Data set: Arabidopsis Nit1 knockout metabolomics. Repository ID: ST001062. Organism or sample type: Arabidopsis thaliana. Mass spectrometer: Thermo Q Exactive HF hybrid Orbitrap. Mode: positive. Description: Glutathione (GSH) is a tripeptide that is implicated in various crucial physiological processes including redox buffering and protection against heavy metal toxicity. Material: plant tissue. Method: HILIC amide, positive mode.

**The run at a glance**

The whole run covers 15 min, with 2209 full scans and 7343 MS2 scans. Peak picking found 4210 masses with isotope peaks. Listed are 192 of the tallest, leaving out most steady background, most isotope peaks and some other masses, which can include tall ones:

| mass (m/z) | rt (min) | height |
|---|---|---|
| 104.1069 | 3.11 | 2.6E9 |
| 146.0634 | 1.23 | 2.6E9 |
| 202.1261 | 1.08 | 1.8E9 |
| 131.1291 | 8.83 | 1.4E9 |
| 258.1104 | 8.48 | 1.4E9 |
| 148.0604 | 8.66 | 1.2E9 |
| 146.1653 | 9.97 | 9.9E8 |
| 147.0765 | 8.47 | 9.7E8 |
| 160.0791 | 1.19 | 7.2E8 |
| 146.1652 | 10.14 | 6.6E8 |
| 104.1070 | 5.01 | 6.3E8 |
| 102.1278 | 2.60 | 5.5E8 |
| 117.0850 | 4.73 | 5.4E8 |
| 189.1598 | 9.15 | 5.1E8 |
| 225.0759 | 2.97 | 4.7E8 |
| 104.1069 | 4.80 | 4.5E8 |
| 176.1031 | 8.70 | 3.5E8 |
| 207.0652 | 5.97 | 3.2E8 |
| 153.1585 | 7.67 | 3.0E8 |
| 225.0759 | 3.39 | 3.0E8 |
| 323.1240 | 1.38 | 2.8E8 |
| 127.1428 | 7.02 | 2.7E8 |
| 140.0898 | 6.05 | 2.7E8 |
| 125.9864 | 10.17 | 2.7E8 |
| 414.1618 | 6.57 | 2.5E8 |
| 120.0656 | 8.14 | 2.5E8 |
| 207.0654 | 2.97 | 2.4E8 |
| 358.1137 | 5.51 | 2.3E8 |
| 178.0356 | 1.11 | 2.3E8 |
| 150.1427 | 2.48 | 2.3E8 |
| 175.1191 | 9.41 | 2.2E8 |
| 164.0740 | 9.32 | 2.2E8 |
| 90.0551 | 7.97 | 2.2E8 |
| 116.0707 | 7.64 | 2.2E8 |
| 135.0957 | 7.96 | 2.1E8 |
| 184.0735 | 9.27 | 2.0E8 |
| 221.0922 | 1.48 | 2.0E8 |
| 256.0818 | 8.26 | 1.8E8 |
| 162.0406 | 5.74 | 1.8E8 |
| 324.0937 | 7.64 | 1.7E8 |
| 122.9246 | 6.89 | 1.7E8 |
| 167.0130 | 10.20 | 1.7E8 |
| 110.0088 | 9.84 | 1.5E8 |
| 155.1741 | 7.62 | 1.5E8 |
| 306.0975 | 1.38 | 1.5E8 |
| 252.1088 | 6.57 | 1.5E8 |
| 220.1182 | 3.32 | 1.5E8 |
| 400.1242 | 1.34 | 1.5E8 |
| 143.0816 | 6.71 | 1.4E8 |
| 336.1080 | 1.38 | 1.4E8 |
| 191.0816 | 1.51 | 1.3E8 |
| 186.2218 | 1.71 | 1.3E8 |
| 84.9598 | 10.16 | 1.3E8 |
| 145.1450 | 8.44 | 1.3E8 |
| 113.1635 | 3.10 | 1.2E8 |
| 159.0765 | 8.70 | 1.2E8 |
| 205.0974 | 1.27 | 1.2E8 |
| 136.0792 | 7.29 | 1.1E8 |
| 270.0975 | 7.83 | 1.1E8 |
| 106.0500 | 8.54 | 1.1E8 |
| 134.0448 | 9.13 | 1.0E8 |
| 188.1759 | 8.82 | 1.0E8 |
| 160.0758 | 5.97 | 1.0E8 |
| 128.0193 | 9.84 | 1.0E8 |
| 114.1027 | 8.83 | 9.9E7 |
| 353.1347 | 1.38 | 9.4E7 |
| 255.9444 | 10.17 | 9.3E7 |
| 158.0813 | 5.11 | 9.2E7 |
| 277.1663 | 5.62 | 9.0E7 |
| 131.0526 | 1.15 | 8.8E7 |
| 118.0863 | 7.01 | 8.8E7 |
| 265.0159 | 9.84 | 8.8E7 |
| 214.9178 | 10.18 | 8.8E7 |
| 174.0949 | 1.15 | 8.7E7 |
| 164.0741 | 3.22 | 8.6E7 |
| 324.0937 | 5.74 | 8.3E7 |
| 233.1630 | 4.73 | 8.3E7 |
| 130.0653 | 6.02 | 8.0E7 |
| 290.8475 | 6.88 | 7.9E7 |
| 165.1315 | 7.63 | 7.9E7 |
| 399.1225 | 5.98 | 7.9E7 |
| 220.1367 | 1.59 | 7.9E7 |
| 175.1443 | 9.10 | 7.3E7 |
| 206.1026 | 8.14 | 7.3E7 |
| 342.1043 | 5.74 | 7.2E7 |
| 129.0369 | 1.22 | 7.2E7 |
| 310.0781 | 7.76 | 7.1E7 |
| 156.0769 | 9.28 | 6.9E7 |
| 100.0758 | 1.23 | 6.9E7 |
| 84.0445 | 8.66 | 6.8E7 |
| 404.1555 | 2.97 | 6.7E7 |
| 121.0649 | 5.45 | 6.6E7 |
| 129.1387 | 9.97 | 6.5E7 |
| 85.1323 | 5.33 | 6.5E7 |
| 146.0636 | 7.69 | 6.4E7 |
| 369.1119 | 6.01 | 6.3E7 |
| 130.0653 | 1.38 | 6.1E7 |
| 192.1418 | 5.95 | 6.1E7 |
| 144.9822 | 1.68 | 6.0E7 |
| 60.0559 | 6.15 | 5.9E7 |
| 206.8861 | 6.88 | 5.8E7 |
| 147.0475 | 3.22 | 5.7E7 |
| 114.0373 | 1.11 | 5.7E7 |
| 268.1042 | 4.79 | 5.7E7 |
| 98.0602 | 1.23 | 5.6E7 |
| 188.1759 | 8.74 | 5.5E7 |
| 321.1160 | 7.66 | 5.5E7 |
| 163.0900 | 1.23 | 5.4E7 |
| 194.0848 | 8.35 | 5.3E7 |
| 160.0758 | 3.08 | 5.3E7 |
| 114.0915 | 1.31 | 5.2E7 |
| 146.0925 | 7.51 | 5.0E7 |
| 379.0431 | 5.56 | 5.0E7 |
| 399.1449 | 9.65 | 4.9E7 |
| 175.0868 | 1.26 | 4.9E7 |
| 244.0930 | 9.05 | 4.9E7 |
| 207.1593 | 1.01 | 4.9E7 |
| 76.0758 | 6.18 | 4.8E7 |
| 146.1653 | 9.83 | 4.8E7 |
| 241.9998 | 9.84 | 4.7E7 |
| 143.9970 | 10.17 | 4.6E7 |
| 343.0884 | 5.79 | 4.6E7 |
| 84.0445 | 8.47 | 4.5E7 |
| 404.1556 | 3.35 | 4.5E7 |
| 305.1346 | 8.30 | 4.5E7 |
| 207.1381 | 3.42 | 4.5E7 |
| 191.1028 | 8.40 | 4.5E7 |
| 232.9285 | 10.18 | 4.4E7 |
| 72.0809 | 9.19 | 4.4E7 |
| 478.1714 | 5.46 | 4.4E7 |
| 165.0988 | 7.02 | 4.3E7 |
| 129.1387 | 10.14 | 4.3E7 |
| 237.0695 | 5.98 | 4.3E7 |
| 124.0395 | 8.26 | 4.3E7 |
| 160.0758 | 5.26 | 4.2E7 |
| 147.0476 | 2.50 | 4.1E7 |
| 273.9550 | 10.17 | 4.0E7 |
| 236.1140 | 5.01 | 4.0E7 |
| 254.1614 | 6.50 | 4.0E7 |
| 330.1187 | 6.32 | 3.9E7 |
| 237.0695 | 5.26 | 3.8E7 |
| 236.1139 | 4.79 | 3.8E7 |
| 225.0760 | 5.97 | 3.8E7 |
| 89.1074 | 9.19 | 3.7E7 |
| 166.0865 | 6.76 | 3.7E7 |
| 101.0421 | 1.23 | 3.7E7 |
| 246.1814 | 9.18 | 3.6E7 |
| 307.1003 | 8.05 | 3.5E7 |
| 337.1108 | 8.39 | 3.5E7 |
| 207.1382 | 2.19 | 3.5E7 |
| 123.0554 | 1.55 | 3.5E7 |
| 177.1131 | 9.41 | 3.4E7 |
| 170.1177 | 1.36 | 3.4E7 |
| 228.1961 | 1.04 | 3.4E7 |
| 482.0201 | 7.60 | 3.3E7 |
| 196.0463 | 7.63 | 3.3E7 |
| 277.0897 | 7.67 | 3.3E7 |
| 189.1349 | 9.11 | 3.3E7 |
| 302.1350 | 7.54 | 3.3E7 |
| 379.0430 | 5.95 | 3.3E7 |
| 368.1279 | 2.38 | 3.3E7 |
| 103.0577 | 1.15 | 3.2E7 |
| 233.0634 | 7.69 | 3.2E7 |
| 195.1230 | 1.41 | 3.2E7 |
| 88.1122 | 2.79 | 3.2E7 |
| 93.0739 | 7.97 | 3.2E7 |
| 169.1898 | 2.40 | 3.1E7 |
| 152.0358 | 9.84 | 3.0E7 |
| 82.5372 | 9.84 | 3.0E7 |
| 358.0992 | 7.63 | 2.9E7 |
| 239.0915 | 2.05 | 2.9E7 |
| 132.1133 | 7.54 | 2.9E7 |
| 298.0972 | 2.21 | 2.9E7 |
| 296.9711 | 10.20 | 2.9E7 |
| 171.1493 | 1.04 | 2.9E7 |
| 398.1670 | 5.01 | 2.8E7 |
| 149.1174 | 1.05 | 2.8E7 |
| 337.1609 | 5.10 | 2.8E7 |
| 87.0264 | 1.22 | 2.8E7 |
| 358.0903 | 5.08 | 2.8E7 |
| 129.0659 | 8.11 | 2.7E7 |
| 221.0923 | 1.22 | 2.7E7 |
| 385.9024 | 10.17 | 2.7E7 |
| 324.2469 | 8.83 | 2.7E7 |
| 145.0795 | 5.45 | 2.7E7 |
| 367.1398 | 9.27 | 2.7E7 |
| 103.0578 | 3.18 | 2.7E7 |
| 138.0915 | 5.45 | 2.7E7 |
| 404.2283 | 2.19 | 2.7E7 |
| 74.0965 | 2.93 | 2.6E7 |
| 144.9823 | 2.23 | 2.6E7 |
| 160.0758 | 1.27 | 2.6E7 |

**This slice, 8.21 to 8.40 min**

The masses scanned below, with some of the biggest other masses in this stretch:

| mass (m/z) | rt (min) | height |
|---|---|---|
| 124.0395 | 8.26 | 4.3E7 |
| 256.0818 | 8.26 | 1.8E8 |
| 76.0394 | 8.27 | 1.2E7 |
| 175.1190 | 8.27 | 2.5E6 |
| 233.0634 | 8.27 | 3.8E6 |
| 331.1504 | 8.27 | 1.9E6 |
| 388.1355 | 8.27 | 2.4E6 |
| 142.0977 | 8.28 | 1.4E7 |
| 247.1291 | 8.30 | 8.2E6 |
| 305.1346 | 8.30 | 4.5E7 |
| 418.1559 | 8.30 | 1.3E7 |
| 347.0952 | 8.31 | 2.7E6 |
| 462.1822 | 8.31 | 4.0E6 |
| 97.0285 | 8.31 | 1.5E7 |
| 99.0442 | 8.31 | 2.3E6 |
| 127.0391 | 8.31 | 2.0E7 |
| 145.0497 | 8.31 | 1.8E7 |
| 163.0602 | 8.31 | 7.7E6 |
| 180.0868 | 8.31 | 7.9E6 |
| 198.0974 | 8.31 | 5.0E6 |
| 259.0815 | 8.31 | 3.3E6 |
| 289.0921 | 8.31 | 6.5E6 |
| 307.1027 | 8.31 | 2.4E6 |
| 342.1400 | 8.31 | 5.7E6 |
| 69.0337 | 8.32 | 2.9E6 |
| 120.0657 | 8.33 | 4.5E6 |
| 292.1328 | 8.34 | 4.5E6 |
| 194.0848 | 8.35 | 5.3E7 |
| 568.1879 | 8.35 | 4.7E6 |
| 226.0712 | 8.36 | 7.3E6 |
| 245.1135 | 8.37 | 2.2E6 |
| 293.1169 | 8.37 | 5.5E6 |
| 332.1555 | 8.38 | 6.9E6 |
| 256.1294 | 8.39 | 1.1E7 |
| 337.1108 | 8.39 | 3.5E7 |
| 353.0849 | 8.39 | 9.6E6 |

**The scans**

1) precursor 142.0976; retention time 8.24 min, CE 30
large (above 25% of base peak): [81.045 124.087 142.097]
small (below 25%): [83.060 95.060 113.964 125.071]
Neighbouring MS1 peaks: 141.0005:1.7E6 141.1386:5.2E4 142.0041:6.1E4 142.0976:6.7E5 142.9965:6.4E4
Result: Level 2: Histidinol | C6H11N3O | [M+H]+ | NC(CO)Cc1cnc[nH]1

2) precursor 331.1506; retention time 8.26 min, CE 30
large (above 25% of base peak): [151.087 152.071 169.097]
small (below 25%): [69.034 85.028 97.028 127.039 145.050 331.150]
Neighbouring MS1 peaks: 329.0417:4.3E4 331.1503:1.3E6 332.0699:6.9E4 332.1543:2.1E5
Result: Likely formula C14H22N2O7 ([M+H]+, ion C14H23N2O7+). (p = 0.99).
Ranked candidates for C14H22N2O7 [M+H]+: Cc1ncc(CO)c(CN)c1OC1OC(CO)C(O)C(O)C1O, p=18% | Cc1ncc(COC2OC(CO)C(O)C(O)C2O)c(CN)c1O, p=15% | none of these, p=67%

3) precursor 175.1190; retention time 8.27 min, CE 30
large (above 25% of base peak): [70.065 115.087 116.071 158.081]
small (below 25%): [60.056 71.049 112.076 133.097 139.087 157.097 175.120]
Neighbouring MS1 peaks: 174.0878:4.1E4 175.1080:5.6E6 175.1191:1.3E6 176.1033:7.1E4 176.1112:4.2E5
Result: Likely formula C6H14N4O2 ([M+H]+, ion C6H15N4O2+). (p = 0.96).
Ranked candidates for C6H14N4O2 [M+H]+: Arginine, NC(N)=NCCCC(N)C(=O)O, p=35% | none of these, p=65%

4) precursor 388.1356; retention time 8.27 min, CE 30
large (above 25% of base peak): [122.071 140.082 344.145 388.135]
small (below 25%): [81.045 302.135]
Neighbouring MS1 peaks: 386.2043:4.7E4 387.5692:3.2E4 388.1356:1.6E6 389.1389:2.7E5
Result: Likely formula C15H21N3O9 ([M+H]+, ion C15H22N3O9+). (p = 0.96) Likely class: Organooxygen compounds.

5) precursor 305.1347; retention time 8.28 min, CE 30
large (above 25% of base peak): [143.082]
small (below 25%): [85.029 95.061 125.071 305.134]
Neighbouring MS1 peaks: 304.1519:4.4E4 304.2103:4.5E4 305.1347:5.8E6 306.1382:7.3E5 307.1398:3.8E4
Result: Likely formula C12H20N2O7 ([M+H]+, ion C12H21N2O7+). (p = 0.99)

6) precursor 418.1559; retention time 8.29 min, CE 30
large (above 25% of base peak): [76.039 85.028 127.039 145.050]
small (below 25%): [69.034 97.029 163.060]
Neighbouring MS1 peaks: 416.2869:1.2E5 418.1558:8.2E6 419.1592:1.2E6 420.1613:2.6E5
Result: Composition C14H28NO13+; not identified further. This ion alone may not settle the call. (p = 0.96)

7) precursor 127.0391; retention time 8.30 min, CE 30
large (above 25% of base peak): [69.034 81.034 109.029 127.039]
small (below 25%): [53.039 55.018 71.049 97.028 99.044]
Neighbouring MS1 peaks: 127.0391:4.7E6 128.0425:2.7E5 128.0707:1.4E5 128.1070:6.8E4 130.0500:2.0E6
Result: Elutes with scan 6, whose fragments include this mass, so it may be a piece broken off in the ion source. From this scan alone: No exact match. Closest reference: Monomethyl glutaric acid, COC(=O)CCCC(=O)O ([M+H-H2O]+ 129.0546), shifted by -2.0157 (-H2). Ion formula C6H7O3+. Treat the relationship as a lead only.

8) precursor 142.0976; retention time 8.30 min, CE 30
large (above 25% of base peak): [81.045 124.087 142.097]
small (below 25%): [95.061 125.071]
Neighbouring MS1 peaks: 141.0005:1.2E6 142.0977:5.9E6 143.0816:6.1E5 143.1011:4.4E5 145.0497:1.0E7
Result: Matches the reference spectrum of Histidinol. Formula C6H11N3O, ion [M+H]+, structure c1(CC(N)CO)cnc[nH]1.

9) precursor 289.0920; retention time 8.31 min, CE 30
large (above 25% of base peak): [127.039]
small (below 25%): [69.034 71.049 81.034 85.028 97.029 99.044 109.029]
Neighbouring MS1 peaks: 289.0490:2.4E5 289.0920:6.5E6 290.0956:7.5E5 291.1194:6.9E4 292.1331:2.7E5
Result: Composition C12H17O8+; not identified further. (p = 1.00)

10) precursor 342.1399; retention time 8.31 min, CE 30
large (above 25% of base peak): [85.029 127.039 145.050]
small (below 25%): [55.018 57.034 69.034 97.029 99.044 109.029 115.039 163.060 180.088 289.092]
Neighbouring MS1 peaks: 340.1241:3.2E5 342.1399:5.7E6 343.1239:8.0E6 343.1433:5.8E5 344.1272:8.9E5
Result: Likely formula C12H20O10 ([M+NH4]+, ion C12H24NO10+). (p = 1.00).
Ranked candidates for C12H20O10 [M+NH4]+: bis-fructose 2',1:2,1'-dianhydride, OCC1OC2(COC3(CO2)OC(CO)C(O)C3O)C(O)C1O, p=11% | OCC1OC(O)C(O)C(O)C1OC1OC2COC(C2O)C1O, p=10% | OCC1OC2OCC3(OCC(O)C(O)C3O)OC2C(O)C1O, p=10% | OCC1OC2OC3C(OC(CO)C(O)C3O)OC2C(O)C1O, p=10% | OCC1OC2OCC3(OC(CO)C(O)C3O)OC2C(O)C1O, p=9% | none of these, p=50%

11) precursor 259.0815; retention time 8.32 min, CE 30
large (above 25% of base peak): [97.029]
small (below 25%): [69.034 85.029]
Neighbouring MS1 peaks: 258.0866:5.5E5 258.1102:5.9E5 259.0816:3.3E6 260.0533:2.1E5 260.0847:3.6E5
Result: Composition C11H15O7+; not identified further. (p = 1.00)

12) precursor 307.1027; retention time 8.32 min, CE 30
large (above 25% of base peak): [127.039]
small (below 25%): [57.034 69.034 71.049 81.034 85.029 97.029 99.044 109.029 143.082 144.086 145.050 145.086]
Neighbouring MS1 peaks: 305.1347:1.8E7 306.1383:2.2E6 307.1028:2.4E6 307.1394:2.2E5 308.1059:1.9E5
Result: Appears at about the same time as scan 10, and together they fit one molecule, C12H20O10, as [M+NH4]+ there and [M+H-H2O]+ here. That would make the ion C12H19O9+.

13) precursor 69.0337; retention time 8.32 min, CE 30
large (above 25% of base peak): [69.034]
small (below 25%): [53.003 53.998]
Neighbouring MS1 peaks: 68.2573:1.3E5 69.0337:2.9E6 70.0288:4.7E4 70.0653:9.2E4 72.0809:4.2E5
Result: Appears at about the same time as scan 10, whose fragments include this mass, so it may be a piece formed before the scan. From this scan alone: Composition C4H5O+; not identified further. Possibly formed in the source. (p = 0.92)

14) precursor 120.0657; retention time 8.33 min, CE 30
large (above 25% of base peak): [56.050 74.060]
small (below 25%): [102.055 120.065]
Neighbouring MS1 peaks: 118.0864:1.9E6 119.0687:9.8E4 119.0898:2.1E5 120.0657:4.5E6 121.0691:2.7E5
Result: Composition C4H10NO3+; not identified further. (p = 1.00) Likely class: Carboxylic acids and derivatives.

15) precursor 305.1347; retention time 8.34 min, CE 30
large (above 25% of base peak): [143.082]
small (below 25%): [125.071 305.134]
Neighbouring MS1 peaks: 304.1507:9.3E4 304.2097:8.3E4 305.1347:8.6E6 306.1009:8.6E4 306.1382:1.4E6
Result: Likely formula C12H20N2O7 ([M+H]+, ion C12H21N2O7+). (p = 0.99)

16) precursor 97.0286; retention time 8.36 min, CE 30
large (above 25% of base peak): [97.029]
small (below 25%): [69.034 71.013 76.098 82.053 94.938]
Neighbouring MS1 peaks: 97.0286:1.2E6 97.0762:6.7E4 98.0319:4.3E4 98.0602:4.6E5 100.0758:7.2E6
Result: Comes out with scan 6, whose fragments include this mass, so it may be a piece formed before the scan. From this scan alone: Composition C5H5O2+; not identified further. (p = 1.00)

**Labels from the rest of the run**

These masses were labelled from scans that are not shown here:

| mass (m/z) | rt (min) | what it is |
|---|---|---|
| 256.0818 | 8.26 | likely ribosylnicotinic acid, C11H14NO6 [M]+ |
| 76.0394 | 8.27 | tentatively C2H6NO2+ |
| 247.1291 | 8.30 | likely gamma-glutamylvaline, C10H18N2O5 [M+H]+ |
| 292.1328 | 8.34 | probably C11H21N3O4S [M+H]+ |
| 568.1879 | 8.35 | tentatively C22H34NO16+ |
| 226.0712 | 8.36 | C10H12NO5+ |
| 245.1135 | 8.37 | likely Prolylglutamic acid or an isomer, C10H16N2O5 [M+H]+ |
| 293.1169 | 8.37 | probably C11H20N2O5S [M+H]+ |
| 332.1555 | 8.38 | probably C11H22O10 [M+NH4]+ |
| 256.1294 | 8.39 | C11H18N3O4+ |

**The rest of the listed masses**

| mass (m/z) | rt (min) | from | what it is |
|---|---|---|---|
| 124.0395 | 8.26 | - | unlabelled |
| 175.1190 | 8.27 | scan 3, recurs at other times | probably C6H14N4O2 [M+H]+ (perhaps background, or a peak's tail) |
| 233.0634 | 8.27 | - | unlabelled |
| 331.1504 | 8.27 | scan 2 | probably C14H22N2O7 [M+H]+ |
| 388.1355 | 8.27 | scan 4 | probably C15H21N3O9 [M+H]+ |
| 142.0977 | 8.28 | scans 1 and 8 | putatively Histidinol, C6H11N3O [M+H]+ |
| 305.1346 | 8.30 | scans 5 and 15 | probably C12H20N2O7 [M+H]+ |
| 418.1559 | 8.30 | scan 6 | probably C14H28NO13+ |
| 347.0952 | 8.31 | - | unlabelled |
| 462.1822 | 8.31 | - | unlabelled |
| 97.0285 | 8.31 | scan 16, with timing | C5H5O2+, probably an in-source fragment of the molecule that gives 418.1559 (C14H28NO13+) |
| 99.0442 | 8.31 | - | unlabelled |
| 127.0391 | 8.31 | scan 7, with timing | C6H7O3+, probably an in-source fragment of the molecule that gives 418.1559 (C14H28NO13+) |
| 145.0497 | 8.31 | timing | probably an in-source fragment of the molecule that gives 418.1559 (C14H28NO13+) |
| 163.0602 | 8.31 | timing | probably an in-source fragment of the molecule that gives 418.1559 (C14H28NO13+) |
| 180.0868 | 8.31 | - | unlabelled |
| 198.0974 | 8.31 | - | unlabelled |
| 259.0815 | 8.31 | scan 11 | C11H15O7+ |
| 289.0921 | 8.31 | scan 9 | C12H17O8+ |
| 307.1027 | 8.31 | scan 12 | C12H19O9+ |
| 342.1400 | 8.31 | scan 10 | probably C12H20O10 [M+NH4]+ |
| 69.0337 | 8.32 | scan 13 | probably C4H5O+ |
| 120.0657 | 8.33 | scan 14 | C4H10NO3+ |
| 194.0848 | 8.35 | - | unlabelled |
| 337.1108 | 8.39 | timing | probably [M+Na]+ of the molecule that gives 332.1555 (C11H22O10) |
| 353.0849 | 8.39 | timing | probably [M+K]+ of the molecule that gives 332.1555 (C11H22O10) |

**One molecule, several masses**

- At 8.38 min, 3 masses probably come from one molecule, C11H22O10: 332.1555 [M+NH4]+, 337.1108 [M+Na]+ and 353.0849 [M+K]+.